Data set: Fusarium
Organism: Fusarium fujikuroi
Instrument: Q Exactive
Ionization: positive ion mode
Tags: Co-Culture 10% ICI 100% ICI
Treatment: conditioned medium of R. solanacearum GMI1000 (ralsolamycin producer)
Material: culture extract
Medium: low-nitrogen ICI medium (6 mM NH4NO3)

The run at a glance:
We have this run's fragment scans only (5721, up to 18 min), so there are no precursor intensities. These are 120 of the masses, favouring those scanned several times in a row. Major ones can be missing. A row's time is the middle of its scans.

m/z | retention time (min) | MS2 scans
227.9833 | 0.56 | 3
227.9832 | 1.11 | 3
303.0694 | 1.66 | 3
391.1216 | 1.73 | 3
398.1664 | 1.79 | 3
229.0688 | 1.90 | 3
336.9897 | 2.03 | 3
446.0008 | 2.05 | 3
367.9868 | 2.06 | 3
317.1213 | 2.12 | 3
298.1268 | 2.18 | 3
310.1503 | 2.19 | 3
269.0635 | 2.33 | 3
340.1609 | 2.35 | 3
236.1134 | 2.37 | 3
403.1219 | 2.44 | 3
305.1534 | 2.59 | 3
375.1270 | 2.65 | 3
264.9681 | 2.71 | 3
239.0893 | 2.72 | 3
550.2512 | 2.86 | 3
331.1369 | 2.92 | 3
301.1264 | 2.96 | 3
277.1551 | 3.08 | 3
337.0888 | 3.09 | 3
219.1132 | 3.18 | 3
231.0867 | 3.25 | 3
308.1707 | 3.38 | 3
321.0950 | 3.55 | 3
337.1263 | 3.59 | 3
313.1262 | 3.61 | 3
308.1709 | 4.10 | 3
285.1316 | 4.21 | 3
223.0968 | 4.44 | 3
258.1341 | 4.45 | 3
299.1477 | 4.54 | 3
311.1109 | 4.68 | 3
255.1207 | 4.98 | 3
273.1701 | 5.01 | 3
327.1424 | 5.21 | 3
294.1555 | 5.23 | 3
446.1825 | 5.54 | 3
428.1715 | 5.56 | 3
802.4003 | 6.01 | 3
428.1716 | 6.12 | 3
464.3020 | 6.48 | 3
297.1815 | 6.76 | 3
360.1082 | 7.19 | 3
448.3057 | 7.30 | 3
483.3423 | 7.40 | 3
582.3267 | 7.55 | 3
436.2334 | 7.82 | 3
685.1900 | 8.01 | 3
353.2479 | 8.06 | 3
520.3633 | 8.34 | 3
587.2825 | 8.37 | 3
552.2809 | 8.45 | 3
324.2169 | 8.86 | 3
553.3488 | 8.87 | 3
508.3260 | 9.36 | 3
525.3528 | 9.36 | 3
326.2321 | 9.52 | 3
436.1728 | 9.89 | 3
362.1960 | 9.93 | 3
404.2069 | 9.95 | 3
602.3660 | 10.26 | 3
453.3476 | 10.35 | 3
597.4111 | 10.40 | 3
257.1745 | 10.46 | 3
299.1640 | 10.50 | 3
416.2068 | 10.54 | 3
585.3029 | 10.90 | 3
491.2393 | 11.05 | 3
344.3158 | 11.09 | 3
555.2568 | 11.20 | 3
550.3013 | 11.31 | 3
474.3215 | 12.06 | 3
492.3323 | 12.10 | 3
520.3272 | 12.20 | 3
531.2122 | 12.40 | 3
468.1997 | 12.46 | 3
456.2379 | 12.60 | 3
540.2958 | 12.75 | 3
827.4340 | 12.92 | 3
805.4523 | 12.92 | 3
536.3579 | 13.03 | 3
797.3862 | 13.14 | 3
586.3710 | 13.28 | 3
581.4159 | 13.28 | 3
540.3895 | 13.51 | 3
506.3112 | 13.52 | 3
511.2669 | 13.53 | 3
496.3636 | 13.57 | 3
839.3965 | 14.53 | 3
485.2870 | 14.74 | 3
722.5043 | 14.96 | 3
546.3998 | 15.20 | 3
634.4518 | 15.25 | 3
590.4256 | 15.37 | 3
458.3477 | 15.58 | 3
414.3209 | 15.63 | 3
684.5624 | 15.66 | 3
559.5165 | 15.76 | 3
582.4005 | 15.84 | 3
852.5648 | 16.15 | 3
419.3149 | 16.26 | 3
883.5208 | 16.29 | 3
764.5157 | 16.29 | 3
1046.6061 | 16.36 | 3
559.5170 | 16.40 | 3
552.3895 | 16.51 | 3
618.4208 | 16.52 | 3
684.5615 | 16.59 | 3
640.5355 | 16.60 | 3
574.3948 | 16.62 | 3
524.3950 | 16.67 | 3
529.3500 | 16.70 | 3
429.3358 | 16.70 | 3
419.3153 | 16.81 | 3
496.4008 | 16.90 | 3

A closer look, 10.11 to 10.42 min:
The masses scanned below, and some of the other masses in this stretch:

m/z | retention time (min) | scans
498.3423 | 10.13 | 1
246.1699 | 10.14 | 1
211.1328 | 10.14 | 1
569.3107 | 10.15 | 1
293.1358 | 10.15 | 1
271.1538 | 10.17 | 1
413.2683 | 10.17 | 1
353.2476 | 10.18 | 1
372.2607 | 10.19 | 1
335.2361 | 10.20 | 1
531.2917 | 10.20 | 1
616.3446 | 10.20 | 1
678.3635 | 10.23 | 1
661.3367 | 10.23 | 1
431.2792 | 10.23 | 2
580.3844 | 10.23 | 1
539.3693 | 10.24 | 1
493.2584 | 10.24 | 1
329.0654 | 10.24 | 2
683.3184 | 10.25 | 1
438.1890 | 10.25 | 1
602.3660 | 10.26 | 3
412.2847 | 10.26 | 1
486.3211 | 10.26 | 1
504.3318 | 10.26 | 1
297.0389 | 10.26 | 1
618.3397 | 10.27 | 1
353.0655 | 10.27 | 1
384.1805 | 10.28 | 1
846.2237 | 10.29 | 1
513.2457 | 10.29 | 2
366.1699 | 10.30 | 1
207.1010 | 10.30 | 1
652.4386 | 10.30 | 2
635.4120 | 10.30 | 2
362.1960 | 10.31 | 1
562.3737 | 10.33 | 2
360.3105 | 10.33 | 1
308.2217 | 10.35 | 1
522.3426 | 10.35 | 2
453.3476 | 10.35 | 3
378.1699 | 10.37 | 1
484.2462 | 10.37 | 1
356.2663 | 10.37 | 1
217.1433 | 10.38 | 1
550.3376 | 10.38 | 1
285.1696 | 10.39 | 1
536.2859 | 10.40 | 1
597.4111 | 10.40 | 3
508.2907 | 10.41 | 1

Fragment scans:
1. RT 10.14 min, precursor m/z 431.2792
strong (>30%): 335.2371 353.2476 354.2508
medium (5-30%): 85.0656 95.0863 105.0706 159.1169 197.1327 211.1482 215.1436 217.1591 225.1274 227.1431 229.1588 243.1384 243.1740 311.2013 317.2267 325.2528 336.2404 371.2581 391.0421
Tentative composition C26H39O5+. (p = 0.61).
Fragment ions: 371.2581 C24H35O3+ (C2H4O2 lost); 353.2476 C24H33O2+ (C2H6O3 lost); 335.2371 C24H31O+; 325.2528 C23H33O+ (C3H6O4 lost); 317.2267 C24H29+; 311.2013 C21H27O2+ (C5H12O3 lost); 243.1740 C17H23O+ (C9H16O4 lost); 243.1384 C16H19O2+ (C10H20O3 lost); 229.1588 C16H21O+; 227.1431 C16H19O+; 225.1274 C16H17O+; 217.1591 C15H21O+; 215.1436 C15H19O+; 211.1482 C16H19+; 197.1327 C15H17+; 159.1169 C12H15+; 105.0706 C8H9+; 95.0863 C7H11+; 85.0656 C5H9O+

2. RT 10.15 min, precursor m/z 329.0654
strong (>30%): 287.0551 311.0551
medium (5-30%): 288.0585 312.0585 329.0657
Likely formula C17H12O7 ([M+H]+, ion C17H13O7+). (p = 0.96).
Fragment ions: 329.0657 C17H13O7+ (precursor); 311.0551 C17H11O6+ (H2O lost); 287.0551 C15H11O6+ (C2H2O lost)

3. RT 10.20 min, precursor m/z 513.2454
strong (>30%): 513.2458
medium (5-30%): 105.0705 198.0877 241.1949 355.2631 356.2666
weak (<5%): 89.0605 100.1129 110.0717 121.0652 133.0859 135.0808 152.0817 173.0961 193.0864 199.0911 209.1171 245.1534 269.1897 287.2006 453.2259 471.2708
Tentative composition C27H38NaO8+. A better scan would help confirm this. (p = 0.72).
Fragment ions: 513.2458 C27H38NaO8+ (precursor); 453.2259 C25H34NaO6+ (C2H4O2 lost); 287.2006 C19H27O2+; 269.1897 C19H25O+; 245.1534 C16H21O2+; 241.1949 C18H25+; 209.1171 C12H17O3+; 193.0864 C11H13O3+; 173.0961 C12H13O+; 135.0808 C9H11O+; 121.0652 C8H9O+; 105.0705 C8H9+

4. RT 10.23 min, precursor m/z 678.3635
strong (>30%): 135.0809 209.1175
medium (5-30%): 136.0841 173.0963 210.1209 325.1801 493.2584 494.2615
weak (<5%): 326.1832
[M+NH4]+ of C39H48O9; best candidate, uncertain: CC(C)(c1ccc(OCC(O)CO)cc1)c1ccc(OCC(O)COc2ccc(C(C)(C)c3ccc(OCC(O)CO)cc3)cc2)cc1. (p = 0.56). Class: Benzene and substituted derivatives.
Possible structures for C39H48O9 [M+NH4]+ (probability): CC(C)(c1ccc(OCC(O)CO)cc1)c1ccc(OCC(O)COc2ccc(C(C)(C)c3ccc(OCC(O)CO)cc3)cc2)cc1, p=0.56; COC(O)COc1ccc(C(C)(C)c2ccc(OCC(O)COc3ccc(C(C)(C)c4ccc(OCC(O)OC)cc4)cc3)cc2)cc1, p=0.09; something else, p=0.35
Fragment ions: 493.2584 C30H37O6+ (C9H15NO3 lost); 325.1801 C21H25O3+; 209.1175 C12H17O3+; 173.0963 C12H13O+; 135.0809 C9H11O+

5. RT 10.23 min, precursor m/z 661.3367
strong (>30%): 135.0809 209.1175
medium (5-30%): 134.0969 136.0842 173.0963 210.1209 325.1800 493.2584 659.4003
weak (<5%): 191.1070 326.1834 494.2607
Elutes with scan 4, and together they fit one molecule, C39H48O9, as [M+NH4]+ there and [M+H]+ here. [M+H]+ of C39H48O9; best candidate, uncertain: CC(C)(c1ccc(OCC(O)CO)cc1)c1ccc(OCC(O)COc2ccc(C(C)(C)c3ccc(OCC(O)CO)cc3)cc2)cc1. (p = 0.66). Class: Benzene and substituted derivatives.
Possible structures for C39H48O9 [M+H]+ (probability): CC(C)(c1ccc(OCC(O)CO)cc1)c1ccc(OCC(O)COc2ccc(C(C)(C)c3ccc(OCC(O)CO)cc3)cc2)cc1, p=0.66; COC(O)COc1ccc(C(C)(C)c2ccc(OCC(O)COc3ccc(C(C)(C)c4ccc(OCC(O)OC)cc4)cc3)cc2)cc1, p=0.11; something else, p=0.23
Fragment ions: 493.2584 C30H37O6+ (C9H12O3 lost); 325.1800 C21H25O3+; 209.1175 C12H17O3+; 173.0963 C12H13O+; 135.0809 C9H11O+

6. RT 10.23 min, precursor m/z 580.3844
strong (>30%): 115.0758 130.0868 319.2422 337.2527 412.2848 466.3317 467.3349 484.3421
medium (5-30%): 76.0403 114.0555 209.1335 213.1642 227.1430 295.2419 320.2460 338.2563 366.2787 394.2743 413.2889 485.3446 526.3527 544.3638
Likely formula C32H53NO8 ([M+H]+, ion C32H54NO8+). (p = 0.97).
Fragment ions: 544.3638 C32H50NO6+ (2 H2O lost); 526.3527 C32H48NO5+ (3 H2O lost); 484.3421 C30H46NO4+; 466.3317 C30H44NO3+; 412.2848 C23H40O6+•; 394.2743 C23H38O5+•; 295.2419 C22H31+; 227.1430 C16H19O+; 213.1642 C16H21+; 209.1335 C16H17+; 130.0868 C6H12NO2+; 115.0758 C6H11O2+; 114.0555 C5H8NO2+; 76.0403 C2H6NO2+

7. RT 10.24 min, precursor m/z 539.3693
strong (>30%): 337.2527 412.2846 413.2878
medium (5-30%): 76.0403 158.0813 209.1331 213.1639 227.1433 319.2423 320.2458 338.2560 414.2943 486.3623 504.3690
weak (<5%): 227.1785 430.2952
Likely formula C29H47NO7 ([M+NH4]+, ion C29H51N2O7+).

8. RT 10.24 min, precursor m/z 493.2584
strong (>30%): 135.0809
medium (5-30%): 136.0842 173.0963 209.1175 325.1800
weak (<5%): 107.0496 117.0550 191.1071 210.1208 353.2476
Likely formula C30H36O6 ([M+H]+, ion C30H37O6+). (p = 0.92). Class: Benzene and substituted derivatives.
Possible structures for C30H36O6 [M+H]+ (probability): C=C(C)c1ccc(OCC(O)COc2ccc(C(C)(C)c3ccc(OCC(O)CO)cc3)cc2)cc1 (in silico), p=0.18; something else, p=0.82
Fragment ions: 325.1800 C21H25O3+ (C9H12O3 lost); 209.1175 C12H17O3+; 173.0963 C12H13O+; 135.0809 C9H11O+; 117.0550 C5H9O3+

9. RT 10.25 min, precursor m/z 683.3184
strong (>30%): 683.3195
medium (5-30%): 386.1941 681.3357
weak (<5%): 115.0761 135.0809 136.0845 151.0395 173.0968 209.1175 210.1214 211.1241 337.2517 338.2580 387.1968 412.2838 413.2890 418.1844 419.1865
Appears at about the same time as scan 4, and the two masses fit one molecule, C39H48O9, as [M+NH4]+ there and [M+Na]+ here. The ion is then C39H48NaO9+.

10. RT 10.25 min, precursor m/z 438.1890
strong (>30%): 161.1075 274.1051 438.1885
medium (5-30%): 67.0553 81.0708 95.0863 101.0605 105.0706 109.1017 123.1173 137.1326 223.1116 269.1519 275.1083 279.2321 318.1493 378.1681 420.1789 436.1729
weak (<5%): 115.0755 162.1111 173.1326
Small ions: 161.1075 C10H13N2+, 137.1326 C10H17+, 123.1173 C9H15+, 109.1017 C8H13+, 105.0706 C8H9+, 101.0605 C5H9O2+, 95.0863 C7H11+, 81.0708 C6H9+.

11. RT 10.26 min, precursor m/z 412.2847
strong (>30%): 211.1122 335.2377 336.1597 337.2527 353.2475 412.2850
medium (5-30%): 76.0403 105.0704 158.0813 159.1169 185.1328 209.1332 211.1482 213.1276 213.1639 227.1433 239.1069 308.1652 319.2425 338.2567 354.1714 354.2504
The ion is C26H38NO3+. May be an in-source fragment. (p = 0.98).
Fragment ions: 412.2850 C26H38NO3+ (precursor); 353.2475 C24H33O2+ (C2H5NO lost); 337.2527 C24H33O+ (C2H5NO2 lost); 335.2377 C24H31O+ (C2H7NO2 lost); 319.2425 C24H31+ (C2H7NO3 lost); 239.1069 C16H15O2+ (C10H23NO lost); 227.1433 C16H19O+ (C10H19NO2 lost); 213.1639 C16H21+ (C10H17NO3 lost); 213.1276 C15H17O+ (C11H21NO2 lost); 211.1482 C16H19+; 211.1122 C15H15O+; 209.1332 C16H17+; 185.1328 C14H17+; 159.1169 C12H15+; 158.0813 C7H12NO3+; 105.0704 C8H9+; 76.0403 C2H6NO2+

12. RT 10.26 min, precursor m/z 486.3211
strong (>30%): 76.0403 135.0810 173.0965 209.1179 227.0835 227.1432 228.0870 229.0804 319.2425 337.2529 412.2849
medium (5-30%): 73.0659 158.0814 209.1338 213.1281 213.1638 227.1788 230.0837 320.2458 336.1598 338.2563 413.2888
Tentative composition C29H44NO5+. (p = 0.60).
Fragment ions: 412.2849 C26H38NO3+ (C3H6O2 lost); 337.2529 C24H33O+ (C5H11NO4 lost); 319.2425 C24H31+ (C5H13NO5 lost); 228.0870 C10H14NO5+; 227.1432 C16H19O+; 213.1638 C16H21+; 213.1281 C15H17O+; 209.1338 C16H17+; 209.1179 C12H17O3+; 173.0965 C12H13O+; 158.0814 C7H12NO3+; 135.0810 C9H11O+; 76.0403 C2H6NO2+; 73.0659 C4H9O+

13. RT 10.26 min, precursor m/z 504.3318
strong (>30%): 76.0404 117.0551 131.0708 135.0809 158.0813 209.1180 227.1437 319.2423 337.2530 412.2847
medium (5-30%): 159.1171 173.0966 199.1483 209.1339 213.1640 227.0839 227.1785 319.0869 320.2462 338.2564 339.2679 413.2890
The ion is C29H46NO6+. (p = 0.95). Class: Steroids and steroid derivatives.
Fragment ions: 412.2847 C26H38NO3+ (C3H8O3 lost); 339.2679 C24H35O+ (C5H11NO5 lost); 337.2530 C24H33O+ (C5H13NO5 lost); 227.1437 C16H19O+; 213.1640 C16H21+; 209.1339 C16H17+; 209.1180 C12H17O3+; 199.1483 C15H19+; 173.0966 C12H13O+; 159.1171 C12H15+; 158.0813 C7H12NO3+; 135.0809 C9H11O+; 131.0708 C6H11O3+; 117.0551 C5H9O3+; 76.0404 C2H6NO2+

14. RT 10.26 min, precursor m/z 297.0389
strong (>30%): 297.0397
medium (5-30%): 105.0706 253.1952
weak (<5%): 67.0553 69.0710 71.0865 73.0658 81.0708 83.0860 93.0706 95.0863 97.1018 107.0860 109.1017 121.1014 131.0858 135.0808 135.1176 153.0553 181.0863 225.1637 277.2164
Small ions: 153.0553 C8H9O3+, 95.0863 C7H11+, 93.0706 C7H9+, 83.0860 C6H11+, 81.0708 C6H9+, 73.0658 C4H9O+, 71.0865 C5H11+.

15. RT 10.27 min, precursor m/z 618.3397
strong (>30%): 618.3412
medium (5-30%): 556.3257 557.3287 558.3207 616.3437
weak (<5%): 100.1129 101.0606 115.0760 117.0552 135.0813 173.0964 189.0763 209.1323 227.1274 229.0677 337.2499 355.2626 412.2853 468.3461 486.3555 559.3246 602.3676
Appears at about the same time as scan 6, and together they fit one molecule, C32H53NO8, as [M+H]+ there and [M+K]+ here. So this ion is probably C32H53KNO8+.

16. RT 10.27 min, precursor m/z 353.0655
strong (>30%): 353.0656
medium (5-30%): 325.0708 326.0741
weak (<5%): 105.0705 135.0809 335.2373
Ranked ion formulas (unconfirmed): C19H13O7+ 0.76. Top candidate: [M+H]+ of C19H12O7. Mass differences fit CO to 325.0708. Small ions: 105.0705 C8H9+.

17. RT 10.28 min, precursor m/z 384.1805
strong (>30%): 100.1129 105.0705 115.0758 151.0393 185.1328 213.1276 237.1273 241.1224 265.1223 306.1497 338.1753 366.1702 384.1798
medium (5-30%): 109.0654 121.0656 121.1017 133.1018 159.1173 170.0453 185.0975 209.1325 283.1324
The ion is C22H26NO5+. (p = 1.00).
Fragment ions: 384.1798 C22H26NO5+ (precursor); 366.1702 C22H24NO4+ (H2O lost); 338.1753 C21H24NO3+ (CH2O2 lost); 306.1497 C20H20NO2+ (C2H6O3 lost); 283.1324 C18H19O3+ (C4H7NO2 lost); 265.1223 C18H17O2+ (C4H9NO3 lost); 241.1224 C16H17O2+ (C6H9NO3 lost); 237.1273 C17H17O+ (C5H9NO4 lost); 213.1276 C15H17O+ (C7H9NO4 lost); 209.1325 C16H17+ (C6H9NO5 lost); 185.1328 C14H17+ (C8H9NO5 lost); 185.0975 C13H13O+ (C9H13NO4 lost); 170.0453 C7H8NO4+; 159.1173 C12H15+; 151.0393 C8H7O3+; 133.1018 C10H13+; 121.1017 C9H13+; 121.0656 C8H9O+; 115.0758 C6H11O2+; 109.0654 C7H9O+; 105.0705 C8H9+; 100.1129 C6H14N+

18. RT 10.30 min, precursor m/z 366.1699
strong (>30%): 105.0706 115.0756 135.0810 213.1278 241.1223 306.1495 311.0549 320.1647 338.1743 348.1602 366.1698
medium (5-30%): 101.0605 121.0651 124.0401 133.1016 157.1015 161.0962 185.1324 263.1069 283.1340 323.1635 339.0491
The ion is C22H24NO4+. (p = 0.98).
Fragment ions: 366.1698 C22H24NO4+ (precursor); 348.1602 C22H22NO3+ (H2O lost); 338.1743 C21H24NO3+ (CO lost); 323.1635 C21H23O3+ (HNCO lost); 320.1647 C21H22NO2+ (CH2O2 lost); 306.1495 C20H20NO2+ (C2H4O2 lost); 283.1340 C18H19O3+ (C4H5NO lost); 263.1069 C18H15O2+ (C4H9NO2 lost); 241.1223 C16H17O2+ (C6H7NO2 lost); 213.1278 C15H17O+ (C7H7NO3 lost); 185.1324 C14H17+ (C8H7NO4 lost); 161.0962 C11H13O+; 157.1015 C12H13+; 135.0810 C9H11O+; 133.1016 C10H13+; 124.0401 C6H6NO2+; 121.0651 C8H9O+; 115.0756 C6H11O2+; 105.0706 C8H9+; 101.0605 C5H9O2+

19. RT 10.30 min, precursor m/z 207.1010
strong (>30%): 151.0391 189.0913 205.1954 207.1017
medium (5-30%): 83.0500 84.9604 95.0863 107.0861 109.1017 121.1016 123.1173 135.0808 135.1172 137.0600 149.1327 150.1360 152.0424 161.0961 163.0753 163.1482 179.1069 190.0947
Likely formula C12H14O3 ([M+H]+, ion C12H15O3+). (p = 0.96).
Fragment ions: 207.1017 C12H15O3+ (precursor); 189.0913 C12H13O2+ (H2O lost); 179.1069 C11H15O2+ (CO lost); 163.0753 C10H11O2+ (C2H4O lost); 161.0961 C11H13O+ (CH2O2 lost); 151.0391 C8H7O3+ (C4H8 lost); 137.0600 C8H9O2+ (C4H6O lost); 135.1172 C10H15+ (C2O3 lost); 135.0808 C9H11O+ (C3H4O2 lost); 123.1173 C9H15+ (C3O3 lost); 121.1016 C9H13+ (C3H2O3 lost); 109.1017 C8H13+ (C4H2O3 lost); 107.0861 C8H11+ (C4H4O3 lost); 95.0863 C7H11+ (C5H4O3 lost); 83.0500 C5H7O+ (C7H8O2 lost)

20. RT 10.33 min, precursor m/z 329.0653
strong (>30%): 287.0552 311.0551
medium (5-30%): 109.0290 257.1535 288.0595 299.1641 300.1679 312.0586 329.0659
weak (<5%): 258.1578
Likely formula C17H12O7 ([M+H]+, ion C17H13O7+). (p = 0.93).
Fragment ions: 329.0659 C17H13O7+ (precursor); 311.0551 C17H11O6+ (H2O lost); 287.0552 C15H11O6+ (C2H2O lost); 109.0290 C6H5O2+

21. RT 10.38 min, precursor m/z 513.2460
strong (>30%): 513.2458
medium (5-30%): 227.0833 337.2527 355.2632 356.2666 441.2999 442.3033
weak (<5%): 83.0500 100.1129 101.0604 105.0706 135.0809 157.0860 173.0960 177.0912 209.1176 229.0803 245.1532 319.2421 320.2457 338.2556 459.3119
Likely formula C27H38O8 ([M+Na]+, ion C27H38NaO8+). (p = 0.74).
Fragment ions: 513.2458 C27H38NaO8+ (precursor); 245.1532 C16H21O2+; 209.1176 C12H17O3+; 177.0912 C11H13O2+; 173.0960 C12H13O+; 157.0860 C8H13O3+; 135.0809 C9H11O+; 105.0706 C8H9+; 101.0604 C5H9O2+; 83.0500 C5H7O+

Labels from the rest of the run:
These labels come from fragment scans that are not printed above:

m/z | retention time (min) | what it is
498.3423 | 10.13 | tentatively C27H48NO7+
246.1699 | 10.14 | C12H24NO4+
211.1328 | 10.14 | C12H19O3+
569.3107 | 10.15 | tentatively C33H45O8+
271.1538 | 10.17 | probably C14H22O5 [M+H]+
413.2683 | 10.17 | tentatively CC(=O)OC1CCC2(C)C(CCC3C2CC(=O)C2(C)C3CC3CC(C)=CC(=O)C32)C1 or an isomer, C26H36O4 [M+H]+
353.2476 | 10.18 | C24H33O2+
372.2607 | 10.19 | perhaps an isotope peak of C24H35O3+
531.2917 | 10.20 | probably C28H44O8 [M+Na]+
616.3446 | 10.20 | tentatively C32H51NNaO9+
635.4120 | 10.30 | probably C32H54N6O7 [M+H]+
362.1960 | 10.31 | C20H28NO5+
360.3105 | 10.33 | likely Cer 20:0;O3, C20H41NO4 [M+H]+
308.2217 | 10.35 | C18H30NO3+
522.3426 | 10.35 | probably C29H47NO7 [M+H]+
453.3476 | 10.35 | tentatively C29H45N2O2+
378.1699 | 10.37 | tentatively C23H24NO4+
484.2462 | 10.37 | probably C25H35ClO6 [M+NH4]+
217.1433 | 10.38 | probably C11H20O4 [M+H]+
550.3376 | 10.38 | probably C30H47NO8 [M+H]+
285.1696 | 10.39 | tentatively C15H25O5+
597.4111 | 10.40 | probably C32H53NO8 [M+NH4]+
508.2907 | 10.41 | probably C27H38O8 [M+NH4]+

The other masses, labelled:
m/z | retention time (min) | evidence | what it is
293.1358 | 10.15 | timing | probably [M+Na]+ of the molecule that gives 271.1538 (C14H22O5)
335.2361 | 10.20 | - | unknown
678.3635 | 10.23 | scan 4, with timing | probably [M+NH4]+ of the molecule that gives 661.3367 (C39H48O9), usually a lab contaminant
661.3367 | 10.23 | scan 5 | tentatively CC(C)(c1ccc(OCC(O)CO)cc1)c1ccc(OCC(O)COc2ccc(C(C)(C)c3ccc(OCC(O)CO)cc3)cc2)cc1, C39H48O9 [M+H]+, usually a lab contaminant
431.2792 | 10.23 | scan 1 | tentatively C26H39O5+
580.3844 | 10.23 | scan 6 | probably C32H53NO8 [M+H]+
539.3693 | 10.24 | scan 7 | probably C29H47NO7 [M+NH4]+
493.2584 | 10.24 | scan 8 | probably C30H36O6 [M+H]+
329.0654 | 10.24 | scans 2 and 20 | probably C17H12O7 [M+H]+
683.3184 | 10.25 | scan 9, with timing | probably [M+Na]+ of the molecule that gives 661.3367 (C39H48O9), usually a lab contaminant
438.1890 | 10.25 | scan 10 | unknown
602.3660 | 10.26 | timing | probably [M+Na]+ of the molecule that gives 580.3844 (C32H53NO8)
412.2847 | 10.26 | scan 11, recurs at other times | C26H38NO3+ (perhaps background, or a peak's tail)
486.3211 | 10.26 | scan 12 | tentatively C29H44NO5+
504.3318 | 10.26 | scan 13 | C29H46NO6+
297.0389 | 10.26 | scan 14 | unknown
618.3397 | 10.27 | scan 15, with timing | probably [M+K]+ of the molecule that gives 580.3844 (C32H53NO8)
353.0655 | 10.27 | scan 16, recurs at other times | unknown (perhaps background, or a peak's tail)
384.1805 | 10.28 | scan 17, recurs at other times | C22H26NO5+ (perhaps background, or a peak's tail)
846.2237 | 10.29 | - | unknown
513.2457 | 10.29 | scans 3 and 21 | probably C27H38O8 [M+Na]+
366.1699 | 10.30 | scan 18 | C22H24NO4+
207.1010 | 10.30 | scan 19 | probably C12H14O3 [M+H]+
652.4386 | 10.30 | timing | probably [M+NH4]+ of the molecule that gives 635.4120 (C32H54N6O7)
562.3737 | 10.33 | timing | probably [M+H-H2O]+ of the molecule that gives 597.4111 (C32H53NO8)
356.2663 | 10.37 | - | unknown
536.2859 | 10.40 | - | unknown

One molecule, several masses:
- At 10.17 min, 2 masses probably come from one molecule, C14H22O5: 271.1538 [M+H]+ and 293.1358 [M+Na]+.
- At 10.23 min, 3 masses probably come from one molecule, tentatively CC(C)(c1ccc(OCC(O)CO)cc1)c1ccc(OCC(O)COc2ccc(C(C)(C)c3ccc(OCC(O)CO)cc3)cc2)cc1 (C39H48O9), usually a lab contaminant: 661.3367 [M+H]+, 683.3184 [M+Na]+ and 678.3635 [M+NH4]+.
- At 10.23 min, 3 masses probably come from one molecule, C32H53NO8: 580.3844 [M+H]+, 602.3660 [M+Na]+ and 618.3397 [M+K]+.
- At 10.30 min, 2 masses probably come from one molecule, C32H54N6O7: 635.4120 [M+H]+ and 652.4386 [M+NH4]+.
- At 10.40 min, 2 masses probably come from one molecule, C32H53NO8: 597.4111 [M+NH4]+ and 562.3737 [M+H-H2O]+.